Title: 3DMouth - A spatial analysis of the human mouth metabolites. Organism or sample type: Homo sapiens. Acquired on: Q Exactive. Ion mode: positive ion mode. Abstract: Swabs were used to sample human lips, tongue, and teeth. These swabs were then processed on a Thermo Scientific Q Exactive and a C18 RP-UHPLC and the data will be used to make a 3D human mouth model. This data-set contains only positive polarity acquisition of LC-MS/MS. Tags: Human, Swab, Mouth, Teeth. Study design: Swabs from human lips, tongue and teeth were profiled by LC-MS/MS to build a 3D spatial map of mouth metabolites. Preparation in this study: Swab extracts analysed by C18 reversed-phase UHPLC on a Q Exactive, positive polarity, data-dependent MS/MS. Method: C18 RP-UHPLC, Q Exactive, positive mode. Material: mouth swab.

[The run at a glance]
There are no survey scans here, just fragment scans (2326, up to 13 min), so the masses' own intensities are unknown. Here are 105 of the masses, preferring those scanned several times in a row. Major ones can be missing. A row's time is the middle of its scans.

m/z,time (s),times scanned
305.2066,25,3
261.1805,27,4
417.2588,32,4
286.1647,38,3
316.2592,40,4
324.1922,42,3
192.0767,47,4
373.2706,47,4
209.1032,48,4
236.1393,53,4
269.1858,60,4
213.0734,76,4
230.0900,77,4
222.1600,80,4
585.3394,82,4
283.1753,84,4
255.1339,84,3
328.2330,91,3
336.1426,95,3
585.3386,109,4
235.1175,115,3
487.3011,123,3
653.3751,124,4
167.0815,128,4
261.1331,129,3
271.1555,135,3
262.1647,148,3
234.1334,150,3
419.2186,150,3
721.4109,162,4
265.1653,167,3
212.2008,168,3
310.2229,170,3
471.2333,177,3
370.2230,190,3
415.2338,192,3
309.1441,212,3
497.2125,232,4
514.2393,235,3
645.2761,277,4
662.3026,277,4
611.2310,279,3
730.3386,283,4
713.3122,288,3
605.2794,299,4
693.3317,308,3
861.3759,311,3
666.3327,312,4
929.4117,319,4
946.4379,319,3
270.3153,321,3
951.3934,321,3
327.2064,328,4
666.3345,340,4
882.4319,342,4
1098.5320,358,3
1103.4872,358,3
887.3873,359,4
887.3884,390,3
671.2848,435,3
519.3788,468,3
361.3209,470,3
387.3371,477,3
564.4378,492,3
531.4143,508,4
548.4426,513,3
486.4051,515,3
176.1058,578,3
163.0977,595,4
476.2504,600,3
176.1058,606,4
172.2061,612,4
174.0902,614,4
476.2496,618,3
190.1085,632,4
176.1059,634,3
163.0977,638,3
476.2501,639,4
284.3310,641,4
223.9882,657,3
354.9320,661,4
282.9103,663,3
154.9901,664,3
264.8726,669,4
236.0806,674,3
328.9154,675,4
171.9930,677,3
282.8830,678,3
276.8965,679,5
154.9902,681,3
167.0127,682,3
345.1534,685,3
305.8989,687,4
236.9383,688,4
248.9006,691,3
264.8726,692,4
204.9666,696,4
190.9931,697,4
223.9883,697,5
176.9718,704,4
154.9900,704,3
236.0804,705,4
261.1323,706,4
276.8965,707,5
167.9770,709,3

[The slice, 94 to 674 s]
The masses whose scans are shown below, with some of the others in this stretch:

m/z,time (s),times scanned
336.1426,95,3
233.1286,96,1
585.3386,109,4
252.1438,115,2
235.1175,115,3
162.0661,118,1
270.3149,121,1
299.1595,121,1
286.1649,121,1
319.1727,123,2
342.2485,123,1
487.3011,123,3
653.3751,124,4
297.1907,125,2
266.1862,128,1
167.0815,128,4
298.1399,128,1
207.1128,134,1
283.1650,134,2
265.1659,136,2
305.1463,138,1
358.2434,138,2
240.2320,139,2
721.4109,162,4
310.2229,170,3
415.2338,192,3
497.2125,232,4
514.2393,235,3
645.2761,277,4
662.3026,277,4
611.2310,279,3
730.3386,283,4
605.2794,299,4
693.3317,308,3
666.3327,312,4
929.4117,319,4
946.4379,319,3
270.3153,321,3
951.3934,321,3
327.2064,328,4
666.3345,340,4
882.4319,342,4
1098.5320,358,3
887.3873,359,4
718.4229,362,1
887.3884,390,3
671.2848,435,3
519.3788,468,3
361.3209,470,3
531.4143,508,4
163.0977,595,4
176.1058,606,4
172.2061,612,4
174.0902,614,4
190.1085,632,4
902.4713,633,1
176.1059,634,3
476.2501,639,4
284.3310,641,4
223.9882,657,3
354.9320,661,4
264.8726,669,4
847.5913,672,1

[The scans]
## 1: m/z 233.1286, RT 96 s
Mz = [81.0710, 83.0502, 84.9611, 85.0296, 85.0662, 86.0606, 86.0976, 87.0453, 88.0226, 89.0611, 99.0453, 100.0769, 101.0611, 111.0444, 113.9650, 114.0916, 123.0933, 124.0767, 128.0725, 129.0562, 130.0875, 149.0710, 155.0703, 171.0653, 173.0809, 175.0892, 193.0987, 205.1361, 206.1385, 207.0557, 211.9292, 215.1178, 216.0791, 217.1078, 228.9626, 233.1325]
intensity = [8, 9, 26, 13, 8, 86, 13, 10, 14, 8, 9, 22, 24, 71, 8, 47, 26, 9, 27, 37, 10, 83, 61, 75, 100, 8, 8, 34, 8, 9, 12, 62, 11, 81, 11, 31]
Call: Best ion formula, uncertain: C13H17N2O2+. (p = 0.72).
Assigned peaks: 215.1178 C13H15N2O+ loss of H2O | 205.1361 C12H17N2O+ loss of CO | 193.0987 C10H13N2O2+ loss of C3H4 | 149.0710 C8H9N2O+ loss of C5H8O | 130.0875 C6H12NO2+ loss of C7H5N | 128.0725 C6H10NO2+ loss of C7H7N | 124.0767 C7H10NO+ loss of C6H7NO | 123.0933 C7H11N2+ loss of C6H6O2 | 114.0916 C6H12NO+ loss of C7H5NO | 111.0444 C6H7O2+ loss of C7H10N2 | 101.0611 C5H9O2+ loss of C8H8N2 | 100.0769 C5H10NO+ loss of C8H7NO | 99.0453 C5H7O2+ loss of C8H10N2 | 87.0453 C4H7O2+ loss of C9H10N2 | 86.0976 C5H12N+ loss of C8H5NO2 | 86.0606 C4H8NO+ loss of C9H9NO | 85.0662 C5H9O+ loss of C8H8N2O | 85.0296 C4H5O2+ loss of C9H12N2 | 83.0502 C5H7O+ loss of C8H10N2O | 81.0710 C6H9+ loss of C7H8N2O2

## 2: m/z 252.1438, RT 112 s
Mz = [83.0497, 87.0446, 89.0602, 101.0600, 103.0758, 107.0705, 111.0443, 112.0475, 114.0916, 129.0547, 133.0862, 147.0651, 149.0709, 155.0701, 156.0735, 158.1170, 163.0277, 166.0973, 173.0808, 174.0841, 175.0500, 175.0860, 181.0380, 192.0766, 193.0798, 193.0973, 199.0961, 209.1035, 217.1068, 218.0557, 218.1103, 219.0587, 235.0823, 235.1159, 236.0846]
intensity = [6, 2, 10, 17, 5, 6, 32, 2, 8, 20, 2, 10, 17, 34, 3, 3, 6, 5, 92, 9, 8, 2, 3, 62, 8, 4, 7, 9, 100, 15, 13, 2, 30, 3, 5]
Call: Tentatively 6-[2-(2-hydroxyethoxy)ethoxy]-6-oxohexanoic acid, O=C(O)CCCCC(=O)OCCOCCO or a related isomer (C10H18O6, [M+NH4]+). (p = 0.52).
Assigned peaks: 217.1068 C10H17O5+ loss of H2O + NH3 | 209.1035 C8H17O6+ loss of C2H5N | 199.0961 C10H15O4+ loss of 2 H2O + NH3 | 147.0651 C6H11O4+ loss of C4H11NO2 | 129.0547 C6H9O3+ | 111.0443 C6H7O2+ | 107.0705 C4H11O3+ loss of C6H11NO3 | 103.0758 C5H11O2+ loss of C5H11NO4 | 101.0600 C5H9O2+ loss of C5H13NO4 | 89.0602 C4H9O2+ loss of C6H13NO4 | 83.0497 C5H7O+
Possible structures for C10H18O6 [M+NH4]+ (probability): 6-[2-(2-hydroxyethoxy)ethoxy]-6-oxohexanoic acid, O=C(O)CCCCC(=O)OCCOCCO 41% | bis(2-hydroxyethyl) hexanedioate, O=C(CCCCC(=O)OCCO)OCCO 22% | bis(2-hydroxyethyl) 3-methylpentanedioate, CC(CC(=O)OCCO)CC(=O)OCCO 4% | not listed 33%

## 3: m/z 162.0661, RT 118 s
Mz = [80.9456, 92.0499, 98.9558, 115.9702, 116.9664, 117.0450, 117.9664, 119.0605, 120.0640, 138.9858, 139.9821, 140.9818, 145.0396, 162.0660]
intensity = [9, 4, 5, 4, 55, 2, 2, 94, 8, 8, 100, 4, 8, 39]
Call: Likely formula C8H7N3O ([M+H]+, ion C8H8N3O+). Some main peaks are unassigned, so the spectrum may be mixed.

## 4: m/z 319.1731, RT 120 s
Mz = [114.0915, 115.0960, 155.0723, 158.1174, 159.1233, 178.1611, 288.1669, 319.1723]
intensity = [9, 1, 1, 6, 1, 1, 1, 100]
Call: The ion is C13H28NaO7+. Another ion of the same compound would help confirm this.

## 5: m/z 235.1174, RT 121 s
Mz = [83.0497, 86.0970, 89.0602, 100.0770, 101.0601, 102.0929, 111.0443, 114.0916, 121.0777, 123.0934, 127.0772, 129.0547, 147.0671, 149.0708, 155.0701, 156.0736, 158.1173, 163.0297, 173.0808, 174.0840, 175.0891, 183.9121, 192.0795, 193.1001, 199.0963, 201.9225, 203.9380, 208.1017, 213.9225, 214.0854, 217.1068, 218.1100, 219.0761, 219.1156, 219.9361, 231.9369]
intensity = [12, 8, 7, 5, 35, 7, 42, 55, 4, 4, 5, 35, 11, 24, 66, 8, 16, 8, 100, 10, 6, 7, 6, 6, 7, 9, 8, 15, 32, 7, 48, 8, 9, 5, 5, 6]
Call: Appears at about the same time as scan 2, and together they fit one molecule, C10H18O6, as [M+NH4]+ there and [M+H]+ here. Without that clue: Tentatively bis(2-hydroxyethyl) hexanedioate, O=C(CCCCC(=O)OCCO)OCCO or a related isomer (C10H18O6, [M+H]+). (p = 0.50).
Assigned peaks: 217.1068 C10H17O5+ loss of H2O | 199.0963 C10H15O4+ loss of 2 H2O | 147.0671 C6H11O4+ loss of C4H8O2 | 129.0547 C6H9O3+ loss of C4H10O3 | 127.0772 C7H11O2+ loss of C3H8O4 | 111.0443 C6H7O2+ | 101.0601 C5H9O2+ loss of C5H10O4 | 89.0602 C4H9O2+ loss of C6H10O4 | 83.0497 C5H7O+ loss of C5H12O5
Possible structures for C10H18O6 [M+H]+ (probability): bis(2-hydroxyethyl) hexanedioate, O=C(CCCCC(=O)OCCO)OCCO 16% | not listed 84%

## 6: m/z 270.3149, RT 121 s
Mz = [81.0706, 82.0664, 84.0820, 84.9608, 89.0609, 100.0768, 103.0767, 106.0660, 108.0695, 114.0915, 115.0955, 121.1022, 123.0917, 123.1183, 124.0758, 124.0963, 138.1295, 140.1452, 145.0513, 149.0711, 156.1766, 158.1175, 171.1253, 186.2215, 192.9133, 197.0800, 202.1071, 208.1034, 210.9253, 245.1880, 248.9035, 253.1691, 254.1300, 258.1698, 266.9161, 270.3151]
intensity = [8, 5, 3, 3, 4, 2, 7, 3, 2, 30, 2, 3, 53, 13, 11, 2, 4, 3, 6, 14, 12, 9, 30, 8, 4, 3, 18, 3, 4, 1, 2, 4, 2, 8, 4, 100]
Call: Best ion formula, uncertain: C18H40N+. This scan alone may not settle the call. Some main peaks are unassigned, so the spectrum may be mixed.

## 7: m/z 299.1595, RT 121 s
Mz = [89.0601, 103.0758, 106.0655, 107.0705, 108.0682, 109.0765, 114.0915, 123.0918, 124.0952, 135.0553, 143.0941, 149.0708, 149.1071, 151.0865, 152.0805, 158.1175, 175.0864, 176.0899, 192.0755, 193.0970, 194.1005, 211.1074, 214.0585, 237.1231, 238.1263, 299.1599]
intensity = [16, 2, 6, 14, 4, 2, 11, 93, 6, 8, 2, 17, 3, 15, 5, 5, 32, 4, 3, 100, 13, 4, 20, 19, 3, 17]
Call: Best ion formula, uncertain: C14H23N2O5+. (p = 0.81).
Assigned peaks: 299.1599 precursor | 237.1231 C12H17N2O3+ loss of C2H6O2 | 211.1074 C10H15N2O3+ loss of C4H8O2 | 193.0970 C10H13N2O2+ loss of C4H10O3 | 158.1175 C8H16NO2+ loss of C6H7NO3 | 151.0865 C8H11N2O+ loss of C6H12O4 | 149.0708 C8H9N2O+ loss of C6H14O4 | 135.0553 C7H7N2O+ loss of C7H16O4 | 123.0918 C7H11N2+ loss of C7H12O5 | 114.0915 C6H12NO+ loss of C8H11NO4 | 107.0705 C4H11O3+ loss of C10H12N2O2 | 106.0655 C7H8N+ loss of C7H15NO5 | 89.0601 C4H9O2+

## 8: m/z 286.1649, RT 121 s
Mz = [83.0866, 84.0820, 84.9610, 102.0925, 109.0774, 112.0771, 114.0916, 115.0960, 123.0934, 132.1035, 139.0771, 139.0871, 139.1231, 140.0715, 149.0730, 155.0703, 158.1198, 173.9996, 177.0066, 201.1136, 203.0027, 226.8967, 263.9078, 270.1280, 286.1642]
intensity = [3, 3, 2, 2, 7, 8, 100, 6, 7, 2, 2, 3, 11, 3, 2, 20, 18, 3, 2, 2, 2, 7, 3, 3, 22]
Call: Best ion formula, uncertain: C14H24NO5+. (p = 0.55).
Assigned peaks: 286.1642 precursor | 114.0916 C6H12NO+ loss of C8H12O4 | 112.0771 C6H10NO+ loss of C8H14O4

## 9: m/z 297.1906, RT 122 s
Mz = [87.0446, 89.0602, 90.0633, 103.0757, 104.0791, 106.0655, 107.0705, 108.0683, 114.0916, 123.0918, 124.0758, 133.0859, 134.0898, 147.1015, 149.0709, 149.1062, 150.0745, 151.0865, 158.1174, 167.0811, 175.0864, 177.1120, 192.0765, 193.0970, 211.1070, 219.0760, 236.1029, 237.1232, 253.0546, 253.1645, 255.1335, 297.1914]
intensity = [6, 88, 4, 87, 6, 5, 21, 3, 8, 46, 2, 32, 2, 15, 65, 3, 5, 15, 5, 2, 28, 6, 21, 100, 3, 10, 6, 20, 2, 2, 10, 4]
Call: The ion is C13H29O7+. Some main peaks are unassigned, so the spectrum may be mixed.

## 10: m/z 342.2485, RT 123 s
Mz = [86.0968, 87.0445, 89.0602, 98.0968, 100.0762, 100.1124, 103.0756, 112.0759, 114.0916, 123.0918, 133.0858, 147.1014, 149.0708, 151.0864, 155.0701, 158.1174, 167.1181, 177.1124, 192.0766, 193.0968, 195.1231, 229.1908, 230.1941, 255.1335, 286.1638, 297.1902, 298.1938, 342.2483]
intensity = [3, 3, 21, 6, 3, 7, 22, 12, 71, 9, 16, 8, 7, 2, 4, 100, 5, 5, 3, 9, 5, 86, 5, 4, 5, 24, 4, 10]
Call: Best ion formula, uncertain: C15H36NO7+. This scan alone may not settle the call. (p = 0.79).
Assigned peaks: 342.2483 precursor | 297.1902 C13H29O7+ loss of C2H7N | 195.1231 C8H19O5+ loss of C7H17NO2 | 177.1124 C8H17O4+ | 158.1174 C8H16NO2+ | 147.1014 C7H15O3+ | 133.0858 C6H13O3+ | 103.0756 C5H11O2+ | 89.0602 C4H9O2+

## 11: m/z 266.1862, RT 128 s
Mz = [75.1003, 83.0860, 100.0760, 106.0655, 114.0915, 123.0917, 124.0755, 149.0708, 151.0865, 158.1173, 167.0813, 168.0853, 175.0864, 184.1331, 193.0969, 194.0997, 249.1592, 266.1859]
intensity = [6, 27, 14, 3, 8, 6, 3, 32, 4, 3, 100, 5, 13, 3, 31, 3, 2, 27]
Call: The ion is C14H24N3O2+. (p = 0.99).
Assigned peaks: 266.1859 precursor | 193.0969 C10H13N2O2+ loss of C4H11N | 167.0813 C8H11N2O2+ loss of C6H13N | 149.0708 C8H9N2O+ loss of C6H15NO | 123.0917 C7H11N2+ loss of C7H13NO2 | 114.0915 C6H12NO+ loss of C8H12N2O | 100.0760 C5H10NO+ loss of C9H14N2O | 83.0860 C6H11+ loss of C8H13N3O2

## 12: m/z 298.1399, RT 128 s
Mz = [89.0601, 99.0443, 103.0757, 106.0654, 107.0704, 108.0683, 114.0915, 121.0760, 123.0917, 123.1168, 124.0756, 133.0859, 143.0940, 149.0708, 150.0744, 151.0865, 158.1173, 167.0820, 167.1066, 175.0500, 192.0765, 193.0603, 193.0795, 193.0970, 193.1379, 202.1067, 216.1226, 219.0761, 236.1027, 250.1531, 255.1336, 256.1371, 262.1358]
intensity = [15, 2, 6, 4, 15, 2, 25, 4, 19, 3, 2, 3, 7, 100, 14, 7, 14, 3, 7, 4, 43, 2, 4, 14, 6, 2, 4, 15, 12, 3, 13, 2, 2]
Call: Likely formula C13H19N3O5 ([M+H]+, ion C13H20N3O5+). (p = 0.96). Class: Benzene and substituted derivatives.
Assigned peaks: 255.1336 C12H19N2O4+ loss of HNCO | 236.1027 C11H14N3O3+ loss of C2H6O2 | 219.0761 C11H11N2O3+ | 193.0970 C10H13N2O2+ loss of C3H7NO3 | 192.0765 C9H10N3O2+ loss of C4H10O3 | 167.1066 C10H15O2+ loss of C3H5N3O3 | 158.1173 C8H16NO2+ loss of C5H4N2O3 | 151.0865 C8H11N2O+ loss of C5H9NO4 | 149.0708 C8H9N2O+ loss of C5H11NO4 | 123.0917 C7H11N2+ loss of C6H9NO5 | 114.0915 C6H12NO+ loss of C7H8N2O4 | 107.0704 C4H11O3+ loss of C9H9N3O2 | 103.0757 C5H11O2+ loss of C8H9N3O3 | 89.0601 C4H9O2+

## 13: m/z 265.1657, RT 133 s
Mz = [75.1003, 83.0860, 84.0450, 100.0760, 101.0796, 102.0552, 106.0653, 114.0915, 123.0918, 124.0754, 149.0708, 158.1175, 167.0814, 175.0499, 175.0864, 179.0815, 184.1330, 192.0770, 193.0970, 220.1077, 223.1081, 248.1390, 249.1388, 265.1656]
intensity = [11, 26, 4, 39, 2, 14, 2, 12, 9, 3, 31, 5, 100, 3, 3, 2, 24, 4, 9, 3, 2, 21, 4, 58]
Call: The ion is C13H21N4O2+. (p = 0.92). Class: Benzene and substituted derivatives.
Assigned peaks: 265.1656 precursor | 248.1390 C13H18N3O2+ loss of NH3 | 193.0970 C10H13N2O2+ loss of C3H8N2 | 192.0770 C9H10N3O2+ loss of C4H11N | 184.1330 C10H18NO2+ loss of C3H3N3 | 167.0814 C8H11N2O2+ loss of C5H10N2 | 158.1175 C8H16NO2+ loss of C5H5N3 | 149.0708 C8H9N2O+ loss of C5H12N2O | 123.0918 C7H11N2+ loss of C6H10N2O2 | 114.0915 C6H12NO+ loss of C7H9N3O | 102.0552 C4H8NO2+ loss of C9H13N3 | 100.0760 C5H10NO+ loss of C8H11N3O | 83.0860 C6H11+ loss of C7H10N4O2

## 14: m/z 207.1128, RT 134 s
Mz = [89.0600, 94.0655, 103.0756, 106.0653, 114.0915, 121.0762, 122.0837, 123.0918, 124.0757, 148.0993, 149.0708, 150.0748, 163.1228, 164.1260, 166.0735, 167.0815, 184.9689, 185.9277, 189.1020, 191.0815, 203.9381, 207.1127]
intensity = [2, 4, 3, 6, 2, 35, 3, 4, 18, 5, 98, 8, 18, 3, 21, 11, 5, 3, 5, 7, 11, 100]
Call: Likely formula C11H14N2O2 ([M+H]+, ion C11H15N2O2+). (p = 0.98). Class: Benzene and substituted derivatives.
Assigned peaks: 207.1127 precursor | 191.0815 C10H11N2O2+ loss of CH4 | 189.1020 C11H13N2O+ loss of H2O | 167.0815 C8H11N2O2+ loss of C3H4 | 163.1228 C10H15N2+ loss of CO2 | 149.0708 C8H9N2O+ loss of C3H6O | 124.0757 C7H10NO+ loss of C4H5NO | 123.0918 C7H11N2+ loss of C4H4O2 | 121.0762 C7H9N2+ loss of C4H6O2 | 106.0653 C7H8N+ loss of C4H7NO2

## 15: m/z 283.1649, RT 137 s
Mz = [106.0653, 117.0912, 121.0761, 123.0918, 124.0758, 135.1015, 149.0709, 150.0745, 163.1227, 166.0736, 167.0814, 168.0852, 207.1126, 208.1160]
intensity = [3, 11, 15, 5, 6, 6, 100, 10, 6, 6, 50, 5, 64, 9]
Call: Likely formula C14H22N2O4 ([M+H]+, ion C14H23N2O4+). (p = 0.99). Class: Benzene and substituted derivatives.
Assigned peaks: 207.1126 C11H15N2O2+ loss of C3H8O2 | 167.0814 C8H11N2O2+ loss of C6H12O2 | 163.1227 C10H15N2+ loss of C4H8O4 | 149.0709 C8H9N2O+ loss of C6H14O3 | 135.1015 C6H15O3+ loss of C8H8N2O | 124.0758 C7H10NO+ loss of C7H13NO3 | 123.0918 C7H11N2+ loss of C7H12O4 | 121.0761 C7H9N2+ loss of C7H14O4 | 117.0912 C6H13O2+ loss of C8H10N2O2

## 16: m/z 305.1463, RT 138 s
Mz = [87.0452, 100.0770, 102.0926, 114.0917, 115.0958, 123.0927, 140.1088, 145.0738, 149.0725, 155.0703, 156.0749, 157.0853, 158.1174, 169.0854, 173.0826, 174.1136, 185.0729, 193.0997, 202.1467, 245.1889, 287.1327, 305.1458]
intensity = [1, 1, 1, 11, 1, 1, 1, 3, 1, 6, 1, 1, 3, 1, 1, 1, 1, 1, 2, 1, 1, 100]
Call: Appears at about the same time as scan 15, and together they fit one molecule, C14H22N2O4, as [M+H]+ there and [M+Na]+ here. The ion is then C14H22N2NaO4+.
Assigned peaks: 305.1458 precursor | 185.0729 C11H9N2O+ | 174.1136 C8H16NO3+ loss of C6H6NNaO | 158.1174 C8H16NO2+ loss of C6H6NNaO2 | 149.0725 C8H9N2O+ loss of C6H13NaO3 | 145.0738 C7H10N2Na+ loss of C7H12O4 | 140.1088 C8H14NO+ loss of C6H8NNaO3 | 123.0927 C7H11N2+ loss of C7H11NaO4 | 114.0917 C6H12NO+ loss of C8H10NNaO3 | 102.0926 C5H12NO+ | 100.0770 C5H10NO+ | 87.0452 C4H7O2+

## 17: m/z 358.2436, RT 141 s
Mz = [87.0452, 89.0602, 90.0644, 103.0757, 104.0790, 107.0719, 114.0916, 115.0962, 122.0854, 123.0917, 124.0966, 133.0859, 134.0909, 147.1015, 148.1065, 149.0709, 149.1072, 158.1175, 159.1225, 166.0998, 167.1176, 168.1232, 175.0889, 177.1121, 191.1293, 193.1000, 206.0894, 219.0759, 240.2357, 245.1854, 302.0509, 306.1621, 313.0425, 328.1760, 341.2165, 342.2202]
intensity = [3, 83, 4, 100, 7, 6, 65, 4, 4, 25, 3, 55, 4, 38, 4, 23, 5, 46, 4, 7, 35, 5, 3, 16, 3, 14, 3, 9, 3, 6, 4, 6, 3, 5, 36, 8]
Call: The ion is C15H36NO8+. (p = 0.99).
Assigned peaks: 341.2165 C15H33O8+ loss of NH3 | 177.1121 C8H17O4+ | 158.1175 C8H16NO2+ | 147.1015 C7H15O3+ | 133.0859 C6H13O3+ | 107.0719 C4H11O3+ | 103.0757 C5H11O2+ | 89.0602 C4H9O2+

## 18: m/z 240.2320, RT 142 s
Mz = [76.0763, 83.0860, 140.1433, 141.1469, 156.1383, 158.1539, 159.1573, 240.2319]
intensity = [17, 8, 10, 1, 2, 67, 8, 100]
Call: Likely formula C15H29NO ([M+H]+, ion C15H30NO+). (p = 0.96). Class: Organonitrogen compounds.
Assigned peaks: 240.2319 precursor | 158.1539 C9H20NO+ loss of C6H10 | 140.1433 C9H18N+ loss of C6H12O | 83.0860 C6H11+ loss of C9H19NO | 76.0763 C3H10NO+ loss of C12H20
Possible structures for C15H29NO [M+H]+ (probability): N-(2-cyclohexyloxypropyl)cyclohexanamine, CC(CNC1CCCCC1)OC1CCCCC1 7% | 1-(dicyclohexylamino)propan-2-ol, CC(O)CN(C1CCCCC1)C1CCCCC1 6% | N-(2-cyclohexyloxyethyl)-N-methylcyclohexanamine, CN(CCOC1CCCCC1)C1CCCCC1 6% | not listed 81%

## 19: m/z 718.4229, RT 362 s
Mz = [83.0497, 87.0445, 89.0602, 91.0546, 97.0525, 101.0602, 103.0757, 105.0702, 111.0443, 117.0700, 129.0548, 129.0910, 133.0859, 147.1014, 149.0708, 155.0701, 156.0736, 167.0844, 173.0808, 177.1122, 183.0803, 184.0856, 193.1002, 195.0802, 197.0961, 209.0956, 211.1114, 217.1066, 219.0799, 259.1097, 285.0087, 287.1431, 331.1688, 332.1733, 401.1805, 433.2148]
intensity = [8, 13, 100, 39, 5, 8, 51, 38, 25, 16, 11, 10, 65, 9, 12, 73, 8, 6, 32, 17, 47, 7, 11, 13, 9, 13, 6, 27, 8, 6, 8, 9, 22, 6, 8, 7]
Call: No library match. Formula: undetermined. Low-mass fragments fit 91.0546 C7H7+, 89.0602 C4H9O2+, 87.0445 C4H7O2+.

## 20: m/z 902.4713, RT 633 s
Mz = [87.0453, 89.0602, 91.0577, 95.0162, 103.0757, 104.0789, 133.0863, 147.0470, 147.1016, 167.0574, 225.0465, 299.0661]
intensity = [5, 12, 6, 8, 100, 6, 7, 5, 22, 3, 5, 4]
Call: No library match. Formula: undetermined. Low-mass fragments fit 89.0602 C4H9O2+, 87.0453 C4H7O2+.

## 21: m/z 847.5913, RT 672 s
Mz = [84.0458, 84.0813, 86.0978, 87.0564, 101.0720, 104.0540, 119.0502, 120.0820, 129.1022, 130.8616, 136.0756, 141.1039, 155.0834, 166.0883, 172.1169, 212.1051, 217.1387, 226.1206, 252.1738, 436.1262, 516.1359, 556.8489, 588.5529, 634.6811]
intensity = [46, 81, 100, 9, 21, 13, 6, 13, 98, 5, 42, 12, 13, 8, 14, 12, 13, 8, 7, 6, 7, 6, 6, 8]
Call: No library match. Formula: undetermined. Low-mass fragments fit 141.1039 C7H13N2O+, 101.0720 C4H9N2O+, 87.0564 C3H7N2O+, 86.0978 C5H12N+, 84.0813 C5H10N+, 84.0458 C4H6NO+.

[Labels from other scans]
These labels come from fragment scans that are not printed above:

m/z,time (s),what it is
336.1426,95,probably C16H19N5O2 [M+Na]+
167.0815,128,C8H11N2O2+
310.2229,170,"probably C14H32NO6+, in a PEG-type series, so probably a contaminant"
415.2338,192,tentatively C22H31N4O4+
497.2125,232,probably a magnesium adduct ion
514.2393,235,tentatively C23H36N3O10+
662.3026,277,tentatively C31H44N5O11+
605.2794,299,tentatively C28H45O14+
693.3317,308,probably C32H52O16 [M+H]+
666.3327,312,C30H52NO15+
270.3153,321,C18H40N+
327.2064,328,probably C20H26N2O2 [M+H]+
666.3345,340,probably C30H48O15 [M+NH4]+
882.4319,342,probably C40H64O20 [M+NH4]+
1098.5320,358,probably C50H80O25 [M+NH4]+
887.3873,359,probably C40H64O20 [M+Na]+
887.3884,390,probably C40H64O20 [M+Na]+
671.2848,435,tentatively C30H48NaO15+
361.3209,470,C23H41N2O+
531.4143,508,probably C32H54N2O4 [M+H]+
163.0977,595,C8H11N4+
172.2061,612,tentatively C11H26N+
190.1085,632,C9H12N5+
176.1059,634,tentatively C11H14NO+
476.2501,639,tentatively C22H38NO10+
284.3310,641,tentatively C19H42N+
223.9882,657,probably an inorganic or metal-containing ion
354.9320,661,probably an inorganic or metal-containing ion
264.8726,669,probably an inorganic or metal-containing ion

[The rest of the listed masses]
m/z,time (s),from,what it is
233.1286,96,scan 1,tentatively C13H17N2O2+
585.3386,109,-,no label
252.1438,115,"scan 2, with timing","tentatively 6-[2-(2-hydroxyethoxy)ethoxy]-6-oxohexanoic acid or an isomer, C10H18O6 [M+NH4]+, usually a lab contaminant, though it may just be [M+NH4]+ of the molecule that gives 235.1175 (tentatively bis(2-hydroxyethyl) hexanedioate or an isomer), usually a lab contaminant"
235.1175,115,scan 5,"tentatively bis(2-hydroxyethyl) hexanedioate or an isomer, C10H18O6 [M+H]+, usually a lab contaminant"
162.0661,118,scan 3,probably C8H7N3O [M+H]+ (the spectrum may be mixed)
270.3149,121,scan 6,tentatively C18H40N+ (the spectrum may be mixed)
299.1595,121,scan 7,tentatively C14H23N2O5+
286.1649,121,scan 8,tentatively C14H24NO5+
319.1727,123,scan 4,probably C13H28NaO7+
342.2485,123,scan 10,"tentatively C15H36NO7+, in a PEG-type series, so probably a contaminant"
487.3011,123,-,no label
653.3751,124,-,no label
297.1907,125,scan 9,"probably C13H29O7+ (the spectrum may be mixed), in a PEG-type series, so probably a contaminant"
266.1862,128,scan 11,C14H24N3O2+
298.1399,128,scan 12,probably C13H19N3O5 [M+H]+
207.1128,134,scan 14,probably C11H14N2O2 [M+H]+
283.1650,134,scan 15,probably C14H22N2O4 [M+H]+
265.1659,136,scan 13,C13H21N4O2+
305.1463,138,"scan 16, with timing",probably [M+Na]+ of the molecule that gives 283.1650 (C14H22N2O4)
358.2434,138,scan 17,"C15H36NO8+, in a PEG-type series, so probably a contaminant"
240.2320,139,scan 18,probably C15H29NO [M+H]+
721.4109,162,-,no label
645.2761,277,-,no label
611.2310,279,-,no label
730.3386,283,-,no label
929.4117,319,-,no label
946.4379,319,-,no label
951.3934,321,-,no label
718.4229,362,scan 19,no label
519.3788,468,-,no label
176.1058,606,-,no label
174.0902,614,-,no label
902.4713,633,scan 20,no label
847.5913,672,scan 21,no label

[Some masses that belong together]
- At 134 s, 2 masses probably come from one molecule, C14H22N2O4: 283.1650 [M+H]+ and 305.1463 [M+Na]+.